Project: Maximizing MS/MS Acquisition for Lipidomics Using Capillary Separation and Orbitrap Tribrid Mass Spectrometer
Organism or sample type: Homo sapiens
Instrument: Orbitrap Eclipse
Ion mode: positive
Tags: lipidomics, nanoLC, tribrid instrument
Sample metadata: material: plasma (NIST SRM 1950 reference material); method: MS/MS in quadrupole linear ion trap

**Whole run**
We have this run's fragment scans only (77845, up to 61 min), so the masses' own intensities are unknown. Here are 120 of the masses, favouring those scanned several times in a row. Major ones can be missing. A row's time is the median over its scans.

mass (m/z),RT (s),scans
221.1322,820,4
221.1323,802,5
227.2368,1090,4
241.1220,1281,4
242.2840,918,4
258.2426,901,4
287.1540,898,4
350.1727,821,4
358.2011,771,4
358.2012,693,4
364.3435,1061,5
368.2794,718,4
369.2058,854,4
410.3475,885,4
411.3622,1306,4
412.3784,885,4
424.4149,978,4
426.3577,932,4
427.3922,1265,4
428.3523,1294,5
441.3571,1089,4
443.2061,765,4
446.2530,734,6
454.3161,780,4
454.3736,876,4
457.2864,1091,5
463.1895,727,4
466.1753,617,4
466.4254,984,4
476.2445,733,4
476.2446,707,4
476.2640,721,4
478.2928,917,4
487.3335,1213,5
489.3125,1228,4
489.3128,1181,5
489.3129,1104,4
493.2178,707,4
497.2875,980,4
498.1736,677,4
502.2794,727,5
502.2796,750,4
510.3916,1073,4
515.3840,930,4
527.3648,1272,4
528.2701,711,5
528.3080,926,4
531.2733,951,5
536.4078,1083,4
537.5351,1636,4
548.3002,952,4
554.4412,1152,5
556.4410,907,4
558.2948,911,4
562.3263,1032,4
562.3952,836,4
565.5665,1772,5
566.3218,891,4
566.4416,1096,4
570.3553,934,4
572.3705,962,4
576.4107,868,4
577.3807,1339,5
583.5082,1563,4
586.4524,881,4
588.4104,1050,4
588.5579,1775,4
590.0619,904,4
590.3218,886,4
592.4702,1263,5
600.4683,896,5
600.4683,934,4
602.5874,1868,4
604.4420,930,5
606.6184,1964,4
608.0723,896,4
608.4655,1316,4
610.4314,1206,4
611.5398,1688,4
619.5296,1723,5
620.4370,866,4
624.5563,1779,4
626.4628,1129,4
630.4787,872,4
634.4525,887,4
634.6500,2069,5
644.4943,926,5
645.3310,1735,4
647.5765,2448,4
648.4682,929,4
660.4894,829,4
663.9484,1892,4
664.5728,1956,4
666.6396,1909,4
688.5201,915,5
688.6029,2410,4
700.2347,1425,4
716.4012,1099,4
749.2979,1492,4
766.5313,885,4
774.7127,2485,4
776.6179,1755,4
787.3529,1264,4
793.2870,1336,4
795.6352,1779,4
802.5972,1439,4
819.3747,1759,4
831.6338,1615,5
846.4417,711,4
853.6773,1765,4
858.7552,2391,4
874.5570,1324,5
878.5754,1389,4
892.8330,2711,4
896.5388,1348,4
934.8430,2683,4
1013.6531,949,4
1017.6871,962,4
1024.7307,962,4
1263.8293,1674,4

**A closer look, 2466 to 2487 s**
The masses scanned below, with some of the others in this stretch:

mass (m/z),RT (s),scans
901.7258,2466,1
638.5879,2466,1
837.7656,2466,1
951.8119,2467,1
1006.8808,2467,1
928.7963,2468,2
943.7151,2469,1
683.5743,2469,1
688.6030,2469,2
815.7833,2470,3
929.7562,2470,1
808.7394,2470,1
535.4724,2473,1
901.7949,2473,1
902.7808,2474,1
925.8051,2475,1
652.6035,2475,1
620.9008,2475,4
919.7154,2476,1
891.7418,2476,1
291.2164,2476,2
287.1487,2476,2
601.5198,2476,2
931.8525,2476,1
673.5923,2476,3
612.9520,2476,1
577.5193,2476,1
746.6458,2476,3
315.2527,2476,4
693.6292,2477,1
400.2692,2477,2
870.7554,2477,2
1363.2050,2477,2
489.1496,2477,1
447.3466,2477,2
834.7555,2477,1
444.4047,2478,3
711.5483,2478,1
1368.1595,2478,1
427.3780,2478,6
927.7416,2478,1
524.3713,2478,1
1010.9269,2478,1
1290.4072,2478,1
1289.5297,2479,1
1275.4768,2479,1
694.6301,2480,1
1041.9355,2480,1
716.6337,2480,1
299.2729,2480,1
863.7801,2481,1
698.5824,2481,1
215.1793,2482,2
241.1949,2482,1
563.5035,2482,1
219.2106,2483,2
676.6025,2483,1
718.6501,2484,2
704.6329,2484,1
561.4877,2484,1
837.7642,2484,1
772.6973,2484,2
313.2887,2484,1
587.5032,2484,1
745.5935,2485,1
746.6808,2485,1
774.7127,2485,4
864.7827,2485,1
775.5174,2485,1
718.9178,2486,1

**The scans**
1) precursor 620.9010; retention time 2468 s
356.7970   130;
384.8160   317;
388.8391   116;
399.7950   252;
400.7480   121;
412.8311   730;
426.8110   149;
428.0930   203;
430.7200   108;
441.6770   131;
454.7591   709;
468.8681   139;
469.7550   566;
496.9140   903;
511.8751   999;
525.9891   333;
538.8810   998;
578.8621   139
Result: Likely inorganic or metal-containing ion. Estimated probability 0.65.

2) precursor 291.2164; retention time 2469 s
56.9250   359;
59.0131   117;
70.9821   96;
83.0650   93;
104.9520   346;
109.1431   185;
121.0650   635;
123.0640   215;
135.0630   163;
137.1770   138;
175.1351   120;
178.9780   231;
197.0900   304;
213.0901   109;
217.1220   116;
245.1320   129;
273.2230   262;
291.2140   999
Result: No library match. Formula: undetermined.

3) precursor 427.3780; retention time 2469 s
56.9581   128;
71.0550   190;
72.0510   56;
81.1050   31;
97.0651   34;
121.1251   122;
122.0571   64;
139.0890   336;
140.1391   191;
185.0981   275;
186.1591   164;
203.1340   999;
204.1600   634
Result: Composition C26H51O4+; not identified further. This scan alone may not settle the call. Much of the strong signal is not assigned to this ion.

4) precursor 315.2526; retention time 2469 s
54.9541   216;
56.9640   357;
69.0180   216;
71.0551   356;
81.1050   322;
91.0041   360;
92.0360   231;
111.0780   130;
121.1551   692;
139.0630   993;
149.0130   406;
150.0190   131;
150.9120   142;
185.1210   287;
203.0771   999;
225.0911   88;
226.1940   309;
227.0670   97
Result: Composition C18H35O4+; not identified further. This scan alone may not settle the call. Much of the strong signal is not assigned to this ion.

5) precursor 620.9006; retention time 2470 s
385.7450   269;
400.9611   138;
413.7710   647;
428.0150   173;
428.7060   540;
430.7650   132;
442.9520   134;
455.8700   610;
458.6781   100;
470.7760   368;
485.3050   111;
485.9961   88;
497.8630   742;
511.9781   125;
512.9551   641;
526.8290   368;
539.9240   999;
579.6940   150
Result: Likely inorganic or metal-containing ion. Estimated probability 0.65.

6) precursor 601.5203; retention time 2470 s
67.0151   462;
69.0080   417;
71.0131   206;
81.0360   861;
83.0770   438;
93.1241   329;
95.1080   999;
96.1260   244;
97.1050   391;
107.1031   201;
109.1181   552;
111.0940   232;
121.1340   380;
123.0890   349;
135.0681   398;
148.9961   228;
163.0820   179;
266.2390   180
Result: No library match. Formula: undetermined.

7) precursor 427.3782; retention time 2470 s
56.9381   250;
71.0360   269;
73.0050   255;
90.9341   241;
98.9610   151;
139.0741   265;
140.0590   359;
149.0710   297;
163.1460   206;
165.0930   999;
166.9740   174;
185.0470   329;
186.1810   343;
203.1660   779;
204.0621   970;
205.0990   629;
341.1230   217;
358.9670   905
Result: Composition C26H51O4+; not identified further. This scan alone may not settle the call. Much of the strong signal is not assigned to this ion.

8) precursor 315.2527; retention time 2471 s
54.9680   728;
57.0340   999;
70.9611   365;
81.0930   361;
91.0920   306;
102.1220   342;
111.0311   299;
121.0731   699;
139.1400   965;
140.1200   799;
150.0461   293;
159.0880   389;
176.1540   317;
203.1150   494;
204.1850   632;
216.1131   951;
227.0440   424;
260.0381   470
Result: Tentative composition C18H35O4+. Much of the strong signal is not assigned to this ion.

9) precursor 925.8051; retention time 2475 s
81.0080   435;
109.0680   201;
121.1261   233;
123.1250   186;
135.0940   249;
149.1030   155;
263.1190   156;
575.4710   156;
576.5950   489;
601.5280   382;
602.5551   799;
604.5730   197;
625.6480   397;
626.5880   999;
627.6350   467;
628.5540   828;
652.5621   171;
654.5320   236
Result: Composition C59H106NO6+; not identified further. The selected precursor is its M+1 isotope peak.

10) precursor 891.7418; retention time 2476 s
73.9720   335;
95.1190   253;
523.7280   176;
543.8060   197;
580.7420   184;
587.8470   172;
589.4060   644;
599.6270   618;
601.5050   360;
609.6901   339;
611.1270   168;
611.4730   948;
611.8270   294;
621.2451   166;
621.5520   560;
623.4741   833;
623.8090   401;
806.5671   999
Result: Tentative composition C56H100NaO6+. Another ion of the same compound would help confirm this.

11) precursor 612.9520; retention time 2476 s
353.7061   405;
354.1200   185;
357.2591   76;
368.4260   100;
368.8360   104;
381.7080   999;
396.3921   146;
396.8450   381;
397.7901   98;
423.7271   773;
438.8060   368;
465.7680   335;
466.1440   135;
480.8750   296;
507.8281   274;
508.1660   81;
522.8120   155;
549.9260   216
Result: Likely inorganic or metal-containing ion. Estimated probability 0.65.

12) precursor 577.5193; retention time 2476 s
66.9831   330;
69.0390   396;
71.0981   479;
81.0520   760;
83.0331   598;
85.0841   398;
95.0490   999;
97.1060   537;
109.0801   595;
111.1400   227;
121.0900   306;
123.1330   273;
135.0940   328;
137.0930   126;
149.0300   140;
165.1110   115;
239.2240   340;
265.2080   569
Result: Tentative composition C37H69O4+.

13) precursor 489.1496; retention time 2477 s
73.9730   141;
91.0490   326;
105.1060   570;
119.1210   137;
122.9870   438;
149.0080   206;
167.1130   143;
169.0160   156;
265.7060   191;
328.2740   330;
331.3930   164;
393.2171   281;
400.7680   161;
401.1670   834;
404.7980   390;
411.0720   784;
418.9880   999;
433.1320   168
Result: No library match. Formula: undetermined.

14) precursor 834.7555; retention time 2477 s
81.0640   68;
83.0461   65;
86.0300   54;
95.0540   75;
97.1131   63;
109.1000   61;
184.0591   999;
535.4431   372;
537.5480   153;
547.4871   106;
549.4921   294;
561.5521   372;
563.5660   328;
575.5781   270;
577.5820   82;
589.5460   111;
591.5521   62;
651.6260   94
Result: Tentative composition C52H100NO6+.

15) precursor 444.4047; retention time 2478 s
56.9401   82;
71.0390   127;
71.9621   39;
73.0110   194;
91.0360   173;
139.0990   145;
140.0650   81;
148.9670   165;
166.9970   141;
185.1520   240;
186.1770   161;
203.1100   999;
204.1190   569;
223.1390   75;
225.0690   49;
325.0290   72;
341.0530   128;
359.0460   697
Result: Tentative composition C26H54NO4+. This scan alone may not settle the call. Much of the strong signal is not assigned to this ion.

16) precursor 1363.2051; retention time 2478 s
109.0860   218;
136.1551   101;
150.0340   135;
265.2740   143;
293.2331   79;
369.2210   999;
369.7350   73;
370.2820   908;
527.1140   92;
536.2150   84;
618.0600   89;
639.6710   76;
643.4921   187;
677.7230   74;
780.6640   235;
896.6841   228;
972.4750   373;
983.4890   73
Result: Tentative composition C94H156NO4+. Another ion of the same compound would help confirm this. Much of the strong signal is not assigned to this ion.

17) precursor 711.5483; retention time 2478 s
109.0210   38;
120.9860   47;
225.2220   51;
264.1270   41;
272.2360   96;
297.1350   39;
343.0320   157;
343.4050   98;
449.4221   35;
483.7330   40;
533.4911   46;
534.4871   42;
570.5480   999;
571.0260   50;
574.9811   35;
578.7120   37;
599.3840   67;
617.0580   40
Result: Tentative composition C47H76KO2+. Another ion of the same compound would help confirm this. Much of the strong signal is not assigned to this ion.

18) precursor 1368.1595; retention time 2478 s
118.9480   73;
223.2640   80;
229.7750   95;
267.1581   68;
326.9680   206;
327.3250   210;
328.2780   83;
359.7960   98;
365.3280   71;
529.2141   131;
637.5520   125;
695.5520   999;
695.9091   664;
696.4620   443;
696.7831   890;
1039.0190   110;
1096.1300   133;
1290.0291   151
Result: Tentative composition C94H152NaO4+. Another ion of the same compound would help confirm this. Much of the strong signal is not assigned to this ion.

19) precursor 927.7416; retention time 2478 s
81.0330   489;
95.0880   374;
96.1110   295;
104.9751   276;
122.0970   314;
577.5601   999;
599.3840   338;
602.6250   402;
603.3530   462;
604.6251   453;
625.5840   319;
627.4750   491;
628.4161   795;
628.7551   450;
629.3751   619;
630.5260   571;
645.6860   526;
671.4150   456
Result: Tentative composition C59H100NaO6+. This scan alone may not settle the call.

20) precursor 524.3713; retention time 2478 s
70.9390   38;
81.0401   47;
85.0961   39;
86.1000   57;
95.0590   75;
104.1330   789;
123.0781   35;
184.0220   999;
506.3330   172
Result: Tentative composition C26H55NO7P+. This scan alone may not settle the call. Much of the strong signal is not assigned to this ion.

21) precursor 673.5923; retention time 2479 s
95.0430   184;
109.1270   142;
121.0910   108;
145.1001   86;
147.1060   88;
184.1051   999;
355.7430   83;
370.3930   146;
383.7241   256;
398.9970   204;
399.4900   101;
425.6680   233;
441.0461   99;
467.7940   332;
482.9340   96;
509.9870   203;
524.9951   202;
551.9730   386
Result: Composition C47H77O2+; not identified further. This scan alone may not settle the call. Much of the strong signal is not assigned to this ion.

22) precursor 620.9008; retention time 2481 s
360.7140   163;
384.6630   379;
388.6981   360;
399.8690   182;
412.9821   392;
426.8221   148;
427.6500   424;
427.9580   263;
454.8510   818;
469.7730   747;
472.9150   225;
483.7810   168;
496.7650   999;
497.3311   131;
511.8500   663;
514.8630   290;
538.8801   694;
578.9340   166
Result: Likely inorganic or metal-containing ion. Estimated probability 0.65.

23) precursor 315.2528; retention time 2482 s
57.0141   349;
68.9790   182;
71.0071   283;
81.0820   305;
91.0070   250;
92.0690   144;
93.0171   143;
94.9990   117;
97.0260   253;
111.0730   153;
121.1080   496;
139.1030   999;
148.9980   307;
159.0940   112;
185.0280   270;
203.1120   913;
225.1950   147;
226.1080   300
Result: Composition C18H35O4+; not identified further. This scan alone may not settle the call. Much of the strong signal is not assigned to this ion.

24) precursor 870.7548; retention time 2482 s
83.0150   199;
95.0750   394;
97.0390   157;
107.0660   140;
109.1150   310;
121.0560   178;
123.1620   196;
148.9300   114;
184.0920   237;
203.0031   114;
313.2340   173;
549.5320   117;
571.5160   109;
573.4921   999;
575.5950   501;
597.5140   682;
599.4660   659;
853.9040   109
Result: Composition C55H100NO6+; not identified further.

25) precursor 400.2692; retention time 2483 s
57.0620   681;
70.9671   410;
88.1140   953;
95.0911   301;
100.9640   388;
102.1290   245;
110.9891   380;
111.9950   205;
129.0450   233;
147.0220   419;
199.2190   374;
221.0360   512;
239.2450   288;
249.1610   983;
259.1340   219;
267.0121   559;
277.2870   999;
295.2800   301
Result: Tentative composition C21H38NO6+. Much of the strong signal is not assigned to this ion.

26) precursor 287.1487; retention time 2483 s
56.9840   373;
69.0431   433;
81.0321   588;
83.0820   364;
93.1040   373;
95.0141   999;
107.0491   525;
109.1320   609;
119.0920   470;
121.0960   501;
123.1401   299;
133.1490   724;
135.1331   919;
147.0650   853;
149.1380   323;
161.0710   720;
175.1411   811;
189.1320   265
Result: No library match. Formula: undetermined.

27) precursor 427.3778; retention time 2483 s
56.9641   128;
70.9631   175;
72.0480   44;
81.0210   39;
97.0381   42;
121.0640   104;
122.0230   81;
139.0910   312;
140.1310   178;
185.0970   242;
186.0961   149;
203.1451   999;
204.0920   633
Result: Composition C26H51O4+; not identified further. This scan alone may not settle the call.

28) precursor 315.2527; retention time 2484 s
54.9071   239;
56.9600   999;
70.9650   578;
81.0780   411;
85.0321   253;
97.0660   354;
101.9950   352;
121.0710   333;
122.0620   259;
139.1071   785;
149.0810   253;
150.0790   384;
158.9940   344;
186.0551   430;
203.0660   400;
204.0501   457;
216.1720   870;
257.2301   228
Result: Tentative composition C18H35O4+. Much of the strong signal is not assigned to this ion.

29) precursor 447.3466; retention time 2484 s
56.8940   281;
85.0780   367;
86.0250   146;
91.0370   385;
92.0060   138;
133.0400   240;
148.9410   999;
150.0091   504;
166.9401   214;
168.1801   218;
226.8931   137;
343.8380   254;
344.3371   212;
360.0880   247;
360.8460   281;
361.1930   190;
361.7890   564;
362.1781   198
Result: Tentative composition C28H47O4+. Much of the strong signal is not assigned to this ion.

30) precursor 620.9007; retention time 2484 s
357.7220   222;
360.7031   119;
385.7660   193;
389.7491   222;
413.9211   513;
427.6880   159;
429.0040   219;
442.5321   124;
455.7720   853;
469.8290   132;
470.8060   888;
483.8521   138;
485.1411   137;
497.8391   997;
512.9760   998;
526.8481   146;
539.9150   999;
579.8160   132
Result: Likely inorganic or metal-containing ion. Estimated probability 0.65.

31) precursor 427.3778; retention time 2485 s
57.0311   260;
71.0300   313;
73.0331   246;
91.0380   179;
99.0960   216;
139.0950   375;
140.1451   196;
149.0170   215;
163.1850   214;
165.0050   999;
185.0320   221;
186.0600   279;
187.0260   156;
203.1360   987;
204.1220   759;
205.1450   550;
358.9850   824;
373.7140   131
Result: Composition C26H51O4+; not identified further. This scan alone may not settle the call. Much of the strong signal is not assigned to this ion.

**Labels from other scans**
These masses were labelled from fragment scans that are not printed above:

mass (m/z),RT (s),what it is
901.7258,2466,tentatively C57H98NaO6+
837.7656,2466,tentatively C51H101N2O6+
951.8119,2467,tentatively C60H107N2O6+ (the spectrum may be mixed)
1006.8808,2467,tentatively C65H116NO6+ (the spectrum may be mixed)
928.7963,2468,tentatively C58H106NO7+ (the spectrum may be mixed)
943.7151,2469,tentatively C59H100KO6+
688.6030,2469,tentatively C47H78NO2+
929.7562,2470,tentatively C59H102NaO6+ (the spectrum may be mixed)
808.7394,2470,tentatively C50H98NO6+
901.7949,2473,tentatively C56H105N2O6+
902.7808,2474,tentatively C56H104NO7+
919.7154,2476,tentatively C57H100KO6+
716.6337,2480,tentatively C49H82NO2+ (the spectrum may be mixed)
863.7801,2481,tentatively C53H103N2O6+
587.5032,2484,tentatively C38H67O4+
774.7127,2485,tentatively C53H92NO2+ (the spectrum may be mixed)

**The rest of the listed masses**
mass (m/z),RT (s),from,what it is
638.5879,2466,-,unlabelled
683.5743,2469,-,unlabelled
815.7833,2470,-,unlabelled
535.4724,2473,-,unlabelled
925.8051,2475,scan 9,perhaps an isotope peak of C59H106NO6+
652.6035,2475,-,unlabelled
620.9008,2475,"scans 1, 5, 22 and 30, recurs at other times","probably an inorganic or metal-containing ion (perhaps background, or a peak's tail)"
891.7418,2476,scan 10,tentatively C56H100NaO6+
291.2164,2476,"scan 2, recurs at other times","unlabelled (perhaps background, or a peak's tail)"
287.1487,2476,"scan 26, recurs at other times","unlabelled (perhaps background, or a peak's tail)"
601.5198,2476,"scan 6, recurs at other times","unlabelled (perhaps background, or a peak's tail)"
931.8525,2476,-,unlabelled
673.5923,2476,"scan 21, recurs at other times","probably C47H77O2+ (the spectrum may be mixed) (perhaps background, or a peak's tail)"
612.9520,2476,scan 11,probably an inorganic or metal-containing ion
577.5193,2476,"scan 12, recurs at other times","tentatively C37H69O4+ (perhaps background, or a peak's tail)"
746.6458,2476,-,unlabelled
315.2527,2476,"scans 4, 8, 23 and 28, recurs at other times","probably C18H35O4+ (the spectrum may be mixed) (perhaps background, or a peak's tail)"
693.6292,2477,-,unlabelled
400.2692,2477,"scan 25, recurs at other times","tentatively C21H38NO6+ (the spectrum may be mixed) (perhaps background, or a peak's tail)"
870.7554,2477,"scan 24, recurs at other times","probably C55H100NO6+ (perhaps background, or a peak's tail)"
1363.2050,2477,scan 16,tentatively C94H156NO4+ (the spectrum may be mixed)
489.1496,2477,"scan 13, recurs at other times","unlabelled (perhaps background, or a peak's tail)"
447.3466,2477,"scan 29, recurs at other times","tentatively C28H47O4+ (the spectrum may be mixed) (perhaps background, or a peak's tail)"
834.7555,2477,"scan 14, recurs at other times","tentatively C52H100NO6+ (perhaps background, or a peak's tail)"
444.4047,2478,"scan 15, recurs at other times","tentatively C26H54NO4+ (the spectrum may be mixed) (perhaps background, or a peak's tail)"
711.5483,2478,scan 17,tentatively C47H76KO2+ (the spectrum may be mixed)
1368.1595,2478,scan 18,tentatively C94H152NaO4+ (the spectrum may be mixed)
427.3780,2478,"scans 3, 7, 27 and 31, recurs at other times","probably C26H51O4+ (the spectrum may be mixed) (perhaps background, or a peak's tail)"
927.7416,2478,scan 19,tentatively C59H100NaO6+
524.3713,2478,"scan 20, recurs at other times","tentatively C26H55NO7P+ (the spectrum may be mixed) (perhaps background, or a peak's tail)"
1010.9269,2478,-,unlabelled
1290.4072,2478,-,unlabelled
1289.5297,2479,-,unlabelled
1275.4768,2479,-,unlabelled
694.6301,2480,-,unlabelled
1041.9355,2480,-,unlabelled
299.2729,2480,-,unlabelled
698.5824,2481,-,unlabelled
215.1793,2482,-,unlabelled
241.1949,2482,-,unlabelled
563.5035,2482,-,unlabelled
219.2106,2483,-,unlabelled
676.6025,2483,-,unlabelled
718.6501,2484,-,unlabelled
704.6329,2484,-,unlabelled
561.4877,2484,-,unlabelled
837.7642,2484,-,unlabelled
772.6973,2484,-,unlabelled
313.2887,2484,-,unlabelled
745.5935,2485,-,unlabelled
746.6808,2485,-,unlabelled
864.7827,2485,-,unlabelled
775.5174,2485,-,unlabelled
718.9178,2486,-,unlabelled